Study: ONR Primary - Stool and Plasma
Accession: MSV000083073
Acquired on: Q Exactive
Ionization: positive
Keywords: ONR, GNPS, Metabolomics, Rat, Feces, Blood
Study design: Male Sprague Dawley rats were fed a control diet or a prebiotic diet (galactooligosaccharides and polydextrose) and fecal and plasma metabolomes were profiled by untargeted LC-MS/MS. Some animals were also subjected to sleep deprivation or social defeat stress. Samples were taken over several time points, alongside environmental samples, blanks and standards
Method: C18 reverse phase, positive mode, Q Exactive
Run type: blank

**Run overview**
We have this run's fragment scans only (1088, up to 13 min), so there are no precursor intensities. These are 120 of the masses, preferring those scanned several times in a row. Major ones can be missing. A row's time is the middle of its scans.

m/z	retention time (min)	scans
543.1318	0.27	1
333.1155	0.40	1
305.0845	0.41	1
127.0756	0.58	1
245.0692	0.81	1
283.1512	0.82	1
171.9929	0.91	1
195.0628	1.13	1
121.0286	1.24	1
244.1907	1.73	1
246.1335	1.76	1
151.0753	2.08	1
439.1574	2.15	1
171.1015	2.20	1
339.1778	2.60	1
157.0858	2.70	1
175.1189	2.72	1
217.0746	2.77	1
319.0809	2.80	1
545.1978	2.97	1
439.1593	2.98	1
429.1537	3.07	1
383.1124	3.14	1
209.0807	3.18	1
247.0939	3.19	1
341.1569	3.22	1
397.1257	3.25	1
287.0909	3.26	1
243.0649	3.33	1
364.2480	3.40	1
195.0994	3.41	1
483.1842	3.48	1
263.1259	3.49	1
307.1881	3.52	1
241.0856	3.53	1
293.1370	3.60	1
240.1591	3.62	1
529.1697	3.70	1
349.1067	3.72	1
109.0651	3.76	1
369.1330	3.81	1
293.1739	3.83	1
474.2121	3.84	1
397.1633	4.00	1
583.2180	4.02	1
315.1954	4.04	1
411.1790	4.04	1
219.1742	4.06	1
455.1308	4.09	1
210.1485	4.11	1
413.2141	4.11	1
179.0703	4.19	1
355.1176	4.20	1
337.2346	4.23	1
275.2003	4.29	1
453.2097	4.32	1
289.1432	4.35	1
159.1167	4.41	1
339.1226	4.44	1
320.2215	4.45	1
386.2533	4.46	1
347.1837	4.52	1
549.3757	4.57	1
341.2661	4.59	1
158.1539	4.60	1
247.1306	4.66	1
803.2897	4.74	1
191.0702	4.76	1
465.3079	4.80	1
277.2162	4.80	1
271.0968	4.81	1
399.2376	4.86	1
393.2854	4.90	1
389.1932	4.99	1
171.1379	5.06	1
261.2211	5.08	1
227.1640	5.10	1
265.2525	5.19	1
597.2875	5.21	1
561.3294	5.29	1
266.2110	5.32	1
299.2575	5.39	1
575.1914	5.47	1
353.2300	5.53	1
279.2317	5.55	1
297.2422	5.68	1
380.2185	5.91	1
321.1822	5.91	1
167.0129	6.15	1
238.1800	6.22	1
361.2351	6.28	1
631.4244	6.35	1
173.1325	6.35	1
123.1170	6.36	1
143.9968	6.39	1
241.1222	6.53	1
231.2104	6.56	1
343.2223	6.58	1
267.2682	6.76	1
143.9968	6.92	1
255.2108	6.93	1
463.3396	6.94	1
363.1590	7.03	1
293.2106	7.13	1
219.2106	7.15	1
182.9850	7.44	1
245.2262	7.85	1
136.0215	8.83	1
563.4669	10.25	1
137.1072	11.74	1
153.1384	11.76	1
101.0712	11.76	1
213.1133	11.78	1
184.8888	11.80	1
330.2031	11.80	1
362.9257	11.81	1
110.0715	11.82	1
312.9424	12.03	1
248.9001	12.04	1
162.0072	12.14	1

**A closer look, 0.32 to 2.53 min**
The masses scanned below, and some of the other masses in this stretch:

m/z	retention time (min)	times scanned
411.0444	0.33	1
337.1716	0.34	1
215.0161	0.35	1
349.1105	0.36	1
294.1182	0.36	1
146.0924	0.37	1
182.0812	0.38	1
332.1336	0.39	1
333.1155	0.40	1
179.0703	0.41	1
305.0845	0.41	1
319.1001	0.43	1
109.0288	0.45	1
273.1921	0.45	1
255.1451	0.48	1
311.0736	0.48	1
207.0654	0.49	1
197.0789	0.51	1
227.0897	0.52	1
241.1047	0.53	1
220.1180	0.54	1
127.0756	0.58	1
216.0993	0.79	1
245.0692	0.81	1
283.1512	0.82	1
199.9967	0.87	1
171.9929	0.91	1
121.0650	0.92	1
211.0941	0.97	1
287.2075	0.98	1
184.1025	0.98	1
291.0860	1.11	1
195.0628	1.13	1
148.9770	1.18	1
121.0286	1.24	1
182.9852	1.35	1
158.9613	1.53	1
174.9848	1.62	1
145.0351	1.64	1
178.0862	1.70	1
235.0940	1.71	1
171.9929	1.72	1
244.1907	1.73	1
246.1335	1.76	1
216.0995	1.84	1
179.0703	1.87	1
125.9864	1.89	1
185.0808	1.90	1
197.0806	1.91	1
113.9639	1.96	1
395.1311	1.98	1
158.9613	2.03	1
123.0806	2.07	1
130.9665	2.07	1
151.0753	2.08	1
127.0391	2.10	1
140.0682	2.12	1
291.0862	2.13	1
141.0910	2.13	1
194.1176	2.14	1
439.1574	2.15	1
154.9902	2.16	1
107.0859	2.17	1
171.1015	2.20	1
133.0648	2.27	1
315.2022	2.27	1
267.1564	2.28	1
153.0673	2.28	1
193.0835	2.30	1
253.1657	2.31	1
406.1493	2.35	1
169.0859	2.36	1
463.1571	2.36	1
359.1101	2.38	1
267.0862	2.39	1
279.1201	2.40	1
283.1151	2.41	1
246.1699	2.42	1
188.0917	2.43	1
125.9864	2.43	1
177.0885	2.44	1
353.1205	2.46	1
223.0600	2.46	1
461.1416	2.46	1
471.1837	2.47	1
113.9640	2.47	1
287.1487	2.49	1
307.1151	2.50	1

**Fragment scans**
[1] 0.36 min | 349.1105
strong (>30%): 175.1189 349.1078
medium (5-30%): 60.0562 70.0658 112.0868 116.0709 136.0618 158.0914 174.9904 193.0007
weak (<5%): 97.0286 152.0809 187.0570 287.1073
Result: By mass alone: 136.0618 C5H6N5+, 116.0709 C5H10NO2+, 112.0868 C5H10N3+, 97.0286 C5H5O2+, 70.0658 C4H8N+. Possible markers: 136.0618 (protonated adenine), 70.0658 (proline immonium).

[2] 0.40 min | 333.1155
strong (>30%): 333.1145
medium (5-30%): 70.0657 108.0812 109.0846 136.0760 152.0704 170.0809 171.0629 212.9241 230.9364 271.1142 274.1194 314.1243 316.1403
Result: Mass differences fit C6H10O5 to 171.0629. By mass alone: 152.0704 C8H10NO2+, 136.0760 C8H10NO+, 108.0812 C7H10N+, 70.0657 C4H8N+. Possible markers: 136.0760 (tyrosine immonium), 70.0657 (proline immonium).

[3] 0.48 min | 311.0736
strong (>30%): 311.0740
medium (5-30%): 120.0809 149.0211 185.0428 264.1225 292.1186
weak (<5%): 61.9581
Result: Mass differences fit C6H10O5 to 149.0211. By mass alone: 120.0809 C8H10N+. Possible markers: 120.0809 (phenylalanine immonium).

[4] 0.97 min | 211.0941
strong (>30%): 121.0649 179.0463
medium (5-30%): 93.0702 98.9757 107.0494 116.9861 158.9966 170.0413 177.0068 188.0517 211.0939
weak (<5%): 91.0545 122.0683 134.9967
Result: Not annotated.

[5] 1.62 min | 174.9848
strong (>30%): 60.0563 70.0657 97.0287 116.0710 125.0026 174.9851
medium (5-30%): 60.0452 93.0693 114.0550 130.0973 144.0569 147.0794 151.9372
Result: No confident match or formula.

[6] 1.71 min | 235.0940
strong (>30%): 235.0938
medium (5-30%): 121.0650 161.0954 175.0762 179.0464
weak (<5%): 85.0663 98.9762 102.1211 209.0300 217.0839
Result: Best ion formula, uncertain: C11H16NaO4+. Estimated probability 0.86.
Peaks:
  235.0938 = precursor
  217.0839 = C11H14NaO3+ (loss of H2O)
  175.0762 = C11H11O2+
  161.0954 = C11H13O+
  121.0650 = C8H9O+ (loss of C3H7NaO3)

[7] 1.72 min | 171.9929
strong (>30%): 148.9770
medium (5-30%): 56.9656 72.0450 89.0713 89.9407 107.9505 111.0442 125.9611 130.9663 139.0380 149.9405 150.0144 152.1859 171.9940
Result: Likely inorganic or metal-containing ion. Estimated probability 0.80.

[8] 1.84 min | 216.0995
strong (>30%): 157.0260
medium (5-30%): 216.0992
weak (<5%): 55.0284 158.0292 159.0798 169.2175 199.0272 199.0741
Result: Best ion formula, uncertain: C11H15NNaO2+. Estimated probability 0.80.
Peaks:
  216.0992 = precursor
  199.0741 = C11H12NaO2+ (loss of NH3)
  157.0260 = C8H6NaO2+ (loss of C3H9N)

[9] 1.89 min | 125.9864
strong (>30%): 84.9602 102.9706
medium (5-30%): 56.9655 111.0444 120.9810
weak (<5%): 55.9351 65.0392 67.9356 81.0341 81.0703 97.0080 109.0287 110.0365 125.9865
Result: Reads as calcium adduct ion (CaC3H4NO2+). Estimated probability 0.65.

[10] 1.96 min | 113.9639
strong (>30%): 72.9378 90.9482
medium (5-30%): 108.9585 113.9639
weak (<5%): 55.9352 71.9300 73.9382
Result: Reads as iron adduct ion (FeC2H4NO+). Estimated probability 0.97.

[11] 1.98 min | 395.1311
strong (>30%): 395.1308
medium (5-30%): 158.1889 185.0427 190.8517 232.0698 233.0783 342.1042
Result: [M+Na]+ of C17H24O9; probably Syringin, COc1cc(C=CCO)cc(OC)c1OC1OC(CO)C(O)C(O)C1O or a near isomer.

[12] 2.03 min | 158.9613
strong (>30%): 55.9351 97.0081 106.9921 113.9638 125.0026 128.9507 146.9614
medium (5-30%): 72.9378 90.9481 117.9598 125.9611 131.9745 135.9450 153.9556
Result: Likely salt cluster ion. Estimated probability 0.80.

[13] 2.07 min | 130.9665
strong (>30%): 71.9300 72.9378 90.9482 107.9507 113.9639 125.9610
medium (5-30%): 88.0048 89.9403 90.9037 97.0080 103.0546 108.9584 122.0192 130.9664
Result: Likely inorganic or metal-containing ion. Estimated probability 0.80.

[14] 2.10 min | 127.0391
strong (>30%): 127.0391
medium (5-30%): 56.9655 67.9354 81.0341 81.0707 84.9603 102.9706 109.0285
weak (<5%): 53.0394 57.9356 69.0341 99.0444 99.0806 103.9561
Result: Best ion formula, uncertain: C6H7O3+. A better scan would help confirm this.

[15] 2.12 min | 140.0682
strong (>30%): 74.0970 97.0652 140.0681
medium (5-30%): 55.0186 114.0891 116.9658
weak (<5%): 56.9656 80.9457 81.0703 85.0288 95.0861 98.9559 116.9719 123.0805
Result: Unassigned.

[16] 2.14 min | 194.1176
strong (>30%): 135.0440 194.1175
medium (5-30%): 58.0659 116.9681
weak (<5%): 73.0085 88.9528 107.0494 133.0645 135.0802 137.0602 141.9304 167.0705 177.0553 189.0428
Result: Tentatively (4-carboxyphenyl)methyl-trimethylazanium, C[N+](C)(C)Cc1ccc(C(=O)O)cc1 (C11H16NO2, [M]+). Estimated probability 0.55.
Peaks:
  194.1175 = precursor
  137.0602 = C8H9O2+ (loss of C3H7N)
  135.0802 = C9H11O+ (loss of C2H5NO)
  135.0440 = C8H7O2+ (loss of C3H9N)
  133.0645 = C9H9O+ (loss of C2H7NO)
  107.0494 = C7H7O+ (loss of C4H9NO)
  58.0659 = C3H8N+ (loss of C8H8O2)
Ranked candidates for C11H16NO2 [M]+:
  55% (4-carboxyphenyl)methyl-trimethylazanium, C[N+](C)(C)Cc1ccc(C(=O)O)cc1
  6% (3-carboxyphenyl)methyl-trimethylazanium, C[N+](C)(C)Cc1cccc(C(=O)O)c1
  39% not listed

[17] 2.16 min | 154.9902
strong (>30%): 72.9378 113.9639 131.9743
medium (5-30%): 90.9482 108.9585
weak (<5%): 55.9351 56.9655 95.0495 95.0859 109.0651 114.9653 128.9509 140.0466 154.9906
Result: Likely inorganic or metal-containing ion. Estimated probability 0.80.

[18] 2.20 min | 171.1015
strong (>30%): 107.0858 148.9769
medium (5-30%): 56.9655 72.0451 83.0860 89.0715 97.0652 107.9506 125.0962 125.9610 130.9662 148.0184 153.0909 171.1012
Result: The ion is C9H15O3+. A better scan would help confirm this. Much of the strong signal is not assigned to this ion.

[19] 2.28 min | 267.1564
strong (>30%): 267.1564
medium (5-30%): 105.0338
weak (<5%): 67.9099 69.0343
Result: Best ion formula, uncertain: C13H24NaO4+. This ion alone may not settle the call. Estimated probability 0.84.
Peaks:
  267.1564 = precursor
  105.0338 = C7H5O+
  69.0343 = C4H5O+ (loss of C9H19NaO3)

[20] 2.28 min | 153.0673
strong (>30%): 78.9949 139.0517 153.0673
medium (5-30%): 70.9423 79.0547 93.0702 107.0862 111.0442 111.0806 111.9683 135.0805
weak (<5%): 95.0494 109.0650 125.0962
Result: By mass alone: 111.0442 C6H7O2+, 109.0650 C7H9O+, 95.0494 C6H7O+, 79.0547 C6H7+. Tentative formulas, best first: C5H14O3P+, score 0.09.

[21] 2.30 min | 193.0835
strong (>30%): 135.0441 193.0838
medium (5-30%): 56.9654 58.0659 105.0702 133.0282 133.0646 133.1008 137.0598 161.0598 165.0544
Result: The ion is C9H14NaO3+. This ion alone may not settle the call.

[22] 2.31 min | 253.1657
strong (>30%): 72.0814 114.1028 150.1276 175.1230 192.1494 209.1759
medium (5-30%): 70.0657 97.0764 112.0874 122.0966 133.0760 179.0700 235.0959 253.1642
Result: Best ion formula, uncertain: C12H21N4O2+. Estimated probability 0.67.
Peaks:
  253.1642 = precursor
  209.1759 = C11H21N4+ (loss of CO2)
  192.1494 = C11H18N3+ (loss of CH3NO2)
  175.1230 = C11H15N2+ (loss of CH6N2O2)
  150.1276 = C10H16N+ (loss of C2H5N3O2)
  133.0760 = C8H9N2+ (loss of C4H12N2O2)
  122.0966 = C8H12N+ (loss of C4H9N3O2)
  114.1028 = C5H12N3+ (loss of C7H9NO2)
  112.0874 = C5H10N3+ (loss of C7H11NO2)
  97.0764 = C5H9N2+ (loss of C7H12N2O2)
  72.0814 = C4H10N+ (loss of C8H11N3O2)
  70.0657 = C4H8N+ (loss of C8H13N3O2)

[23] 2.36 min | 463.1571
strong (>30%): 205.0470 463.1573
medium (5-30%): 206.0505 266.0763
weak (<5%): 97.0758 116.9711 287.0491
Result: Tentatively COc1cc(C(O)C(CO)Oc2c(OC)cc(C(O)C(O)CO)cc2OC)ccc1O (C21H28O10, [M+Na]+). Estimated probability 0.59.
Peaks:
  463.1573 = precursor
  266.0763 = C11H15NaO6+•
  205.0470 = C9H10NaO4+
Ranked candidates for C21H28O10 [M+Na]+:
  59% COc1cc(C(O)C(CO)Oc2c(OC)cc(C(O)C(O)CO)cc2OC)ccc1O
  41% not listed

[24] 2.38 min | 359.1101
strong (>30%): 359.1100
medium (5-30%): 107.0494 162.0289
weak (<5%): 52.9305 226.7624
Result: Best ion formula, uncertain: C17H20NaO7+. Estimated probability 0.84.
Peaks:
  359.1100 = precursor
  162.0289 = C7H7NaO3+•
  107.0494 = C7H7O+

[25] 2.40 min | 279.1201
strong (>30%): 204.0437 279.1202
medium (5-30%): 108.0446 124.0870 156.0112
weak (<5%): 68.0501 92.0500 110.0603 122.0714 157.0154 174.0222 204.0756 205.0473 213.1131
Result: The ion is C13H20NaO5+. This ion alone may not settle the call.

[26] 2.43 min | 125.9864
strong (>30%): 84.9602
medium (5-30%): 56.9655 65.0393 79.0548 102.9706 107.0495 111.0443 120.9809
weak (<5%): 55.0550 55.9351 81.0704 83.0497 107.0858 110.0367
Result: Likely inorganic or metal-containing ion. A better scan would help confirm this. Estimated probability 0.77.

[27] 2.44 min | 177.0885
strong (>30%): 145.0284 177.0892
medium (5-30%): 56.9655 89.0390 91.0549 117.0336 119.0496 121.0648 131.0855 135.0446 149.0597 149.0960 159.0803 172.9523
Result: Best ion formula, uncertain: C9H14NaO2+. This ion alone may not settle the call.

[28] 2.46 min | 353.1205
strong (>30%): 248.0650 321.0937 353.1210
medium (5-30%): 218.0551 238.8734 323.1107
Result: Best ion formula, uncertain: C15H22NaO8+.

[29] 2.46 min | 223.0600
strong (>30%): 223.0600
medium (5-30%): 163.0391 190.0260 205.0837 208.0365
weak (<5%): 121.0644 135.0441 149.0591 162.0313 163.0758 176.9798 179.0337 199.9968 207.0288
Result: [M+H]+ of C11H10O5; a weak lead is Fraxidin, COc1cc2ccc(=O)oc2c(O)c1OC or something close to it. Estimated probability 0.58. Likely class: Coumarins and derivatives.
Peaks:
  223.0600 = precursor
  208.0365 = C10H8O5+•
  207.0288 = C10H7O5+ (loss of CH4)
  190.0260 = C10H6O4+•
  179.0337 = C9H7O4+ (loss of C2H4O)
  163.0391 = C9H7O3+ (loss of C2H4O2)
  162.0313 = C9H6O3+•
  149.0591 = C9H9O2+ (loss of C2H2O3)
  135.0441 = C8H7O2+ (loss of C3H4O3)
  121.0644 = C8H9O+ (loss of C3H2O4)
Ranked candidates for C11H10O5 [M+H]+:
  15% Fraxidin, COc1cc2ccc(=O)oc2c(O)c1OC
  7% Isofraxidin, COc1cc2ccc(=O)oc2c(OC)c1O
  5% 6-hydroxy-7,8-dimethoxycoumarin, COc1c(O)cc2ccc(=O)oc2c1OC
  73% not listed

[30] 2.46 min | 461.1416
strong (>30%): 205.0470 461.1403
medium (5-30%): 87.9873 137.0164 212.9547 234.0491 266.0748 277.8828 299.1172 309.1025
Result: Ion C21H26NaO10+, likely [M+Na]+ of C21H26O10; structure open. A better scan would help confirm this. Estimated probability 0.72.
Peaks:
  461.1403 = precursor
  205.0470 = C9H10NaO4+

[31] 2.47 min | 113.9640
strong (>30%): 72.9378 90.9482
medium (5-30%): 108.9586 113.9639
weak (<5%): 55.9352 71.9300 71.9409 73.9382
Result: Reads as iron adduct ion (FeC2H4NO+). Estimated probability 0.97.

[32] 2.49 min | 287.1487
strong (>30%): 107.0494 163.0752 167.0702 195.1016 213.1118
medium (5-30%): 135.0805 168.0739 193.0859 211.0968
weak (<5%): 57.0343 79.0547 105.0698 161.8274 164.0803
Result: Tentatively COc1cc(CCCO)cc(OC)c1OC(CO)CO (C14H22O6, [M+H]+). Estimated probability 0.68. Likely class: Benzene and substituted derivatives.
Peaks:
  213.1118 = C11H17O4+ (loss of C3H6O2)
  211.0968 = C11H15O4+ (loss of C3H8O2)
  195.1016 = C11H15O3+ (loss of C3H8O3)
  193.0859 = C11H13O3+
  167.0702 = C9H11O3+ (loss of C5H12O3)
  135.0805 = C9H11O+ (loss of C5H12O5)
  107.0494 = C7H7O+ (loss of C7H16O5)
  57.0343 = C3H5O+
Ranked candidates for C14H22O6 [M+H]+:
  68% COc1cc(CCCO)cc(OC)c1OC(CO)CO
  32% not listed

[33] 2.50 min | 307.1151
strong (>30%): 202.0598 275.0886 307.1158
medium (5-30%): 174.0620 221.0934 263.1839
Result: Best ion formula, uncertain: C14H20NaO6+. Estimated probability 0.68.
Peaks:
  307.1158 = precursor
  275.0886 = C13H16NaO5+ (loss of CH4O)
  202.0598 = C10H11NaO3+•

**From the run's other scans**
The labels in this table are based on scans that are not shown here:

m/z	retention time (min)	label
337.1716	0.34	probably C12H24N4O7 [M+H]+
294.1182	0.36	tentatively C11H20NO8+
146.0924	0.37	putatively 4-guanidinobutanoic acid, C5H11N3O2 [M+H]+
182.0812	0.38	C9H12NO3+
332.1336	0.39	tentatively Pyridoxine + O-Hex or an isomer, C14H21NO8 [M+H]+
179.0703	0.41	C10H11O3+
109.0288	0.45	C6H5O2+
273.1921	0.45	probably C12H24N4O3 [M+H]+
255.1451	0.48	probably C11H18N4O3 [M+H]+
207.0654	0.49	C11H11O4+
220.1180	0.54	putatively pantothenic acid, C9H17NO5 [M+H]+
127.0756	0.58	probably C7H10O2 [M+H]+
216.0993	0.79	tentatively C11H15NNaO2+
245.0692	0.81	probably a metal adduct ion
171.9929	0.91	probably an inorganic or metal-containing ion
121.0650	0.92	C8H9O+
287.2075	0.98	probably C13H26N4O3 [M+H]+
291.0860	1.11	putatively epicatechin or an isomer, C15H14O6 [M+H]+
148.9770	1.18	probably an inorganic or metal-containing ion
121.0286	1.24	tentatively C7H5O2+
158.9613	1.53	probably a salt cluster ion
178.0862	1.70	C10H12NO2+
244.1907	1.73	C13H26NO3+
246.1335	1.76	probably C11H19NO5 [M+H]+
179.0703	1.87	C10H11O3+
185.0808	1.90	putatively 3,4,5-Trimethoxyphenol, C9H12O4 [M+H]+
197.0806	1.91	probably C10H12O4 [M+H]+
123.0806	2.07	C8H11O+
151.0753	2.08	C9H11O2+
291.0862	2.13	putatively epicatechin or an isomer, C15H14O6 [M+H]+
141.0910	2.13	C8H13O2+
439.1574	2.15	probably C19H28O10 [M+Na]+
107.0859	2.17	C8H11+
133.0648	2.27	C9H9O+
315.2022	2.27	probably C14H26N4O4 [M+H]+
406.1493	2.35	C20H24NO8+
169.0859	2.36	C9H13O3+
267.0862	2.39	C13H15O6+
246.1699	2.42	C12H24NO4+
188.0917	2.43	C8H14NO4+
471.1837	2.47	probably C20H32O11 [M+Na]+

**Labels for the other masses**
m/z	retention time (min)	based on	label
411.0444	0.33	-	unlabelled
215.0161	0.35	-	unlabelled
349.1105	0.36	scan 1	unlabelled
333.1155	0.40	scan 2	unlabelled
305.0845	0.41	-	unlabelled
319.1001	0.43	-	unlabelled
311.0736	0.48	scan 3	unlabelled
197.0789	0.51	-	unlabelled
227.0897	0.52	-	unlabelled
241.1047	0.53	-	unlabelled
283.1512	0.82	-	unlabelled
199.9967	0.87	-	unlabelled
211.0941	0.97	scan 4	unlabelled
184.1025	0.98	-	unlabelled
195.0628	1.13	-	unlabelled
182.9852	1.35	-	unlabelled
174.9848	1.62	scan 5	unlabelled
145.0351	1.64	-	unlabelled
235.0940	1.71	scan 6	tentatively C11H16NaO4+
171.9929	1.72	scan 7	probably an inorganic or metal-containing ion
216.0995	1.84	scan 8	tentatively C11H15NNaO2+
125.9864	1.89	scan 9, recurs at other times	probably a calcium adduct ion (perhaps background, or a peak's tail)
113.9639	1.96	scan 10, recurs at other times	probably an iron adduct ion (perhaps background, or a peak's tail)
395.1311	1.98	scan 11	likely Syringin or an isomer, C17H24O9 [M+Na]+
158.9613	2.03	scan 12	probably a salt cluster ion
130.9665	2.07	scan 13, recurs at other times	probably an inorganic or metal-containing ion (perhaps background, or a peak's tail)
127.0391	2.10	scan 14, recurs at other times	tentatively C6H7O3+ (perhaps background, or a peak's tail)
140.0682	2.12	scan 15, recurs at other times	unlabelled (perhaps background, or a peak's tail)
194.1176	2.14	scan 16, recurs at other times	tentatively (4-carboxyphenyl)methyl-trimethylazanium, C11H16NO2 [M]+, usually a lab contaminant (perhaps background, or a peak's tail)
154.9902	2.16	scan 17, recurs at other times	probably an inorganic or metal-containing ion (perhaps background, or a peak's tail)
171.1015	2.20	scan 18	probably C9H15O3+ (the spectrum may be mixed)
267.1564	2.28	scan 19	tentatively C13H24NaO4+
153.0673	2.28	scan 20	unlabelled
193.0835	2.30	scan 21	probably C9H14NaO3+
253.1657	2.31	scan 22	tentatively C12H21N4O2+
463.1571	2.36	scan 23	tentatively COc1cc(C(O)C(CO)Oc2c(OC)cc(C(O)C(O)CO)cc2OC)ccc1O, C21H28O10 [M+Na]+
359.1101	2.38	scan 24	tentatively C17H20NaO7+
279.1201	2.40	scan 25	probably C13H20NaO5+
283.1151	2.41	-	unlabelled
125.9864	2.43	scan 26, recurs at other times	probably an inorganic or metal-containing ion (perhaps background, or a peak's tail)
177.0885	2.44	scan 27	tentatively C9H14NaO2+
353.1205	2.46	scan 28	tentatively C15H22NaO8+
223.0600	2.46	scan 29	tentatively Fraxidin or an isomer, C11H10O5 [M+H]+
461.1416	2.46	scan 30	probably C21H26O10 [M+Na]+
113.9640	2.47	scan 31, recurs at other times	probably an iron adduct ion (perhaps background, or a peak's tail)
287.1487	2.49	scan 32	tentatively COc1cc(CCCO)cc(OC)c1OC(CO)CO, C14H22O6 [M+H]+
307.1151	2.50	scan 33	tentatively C14H20NaO6+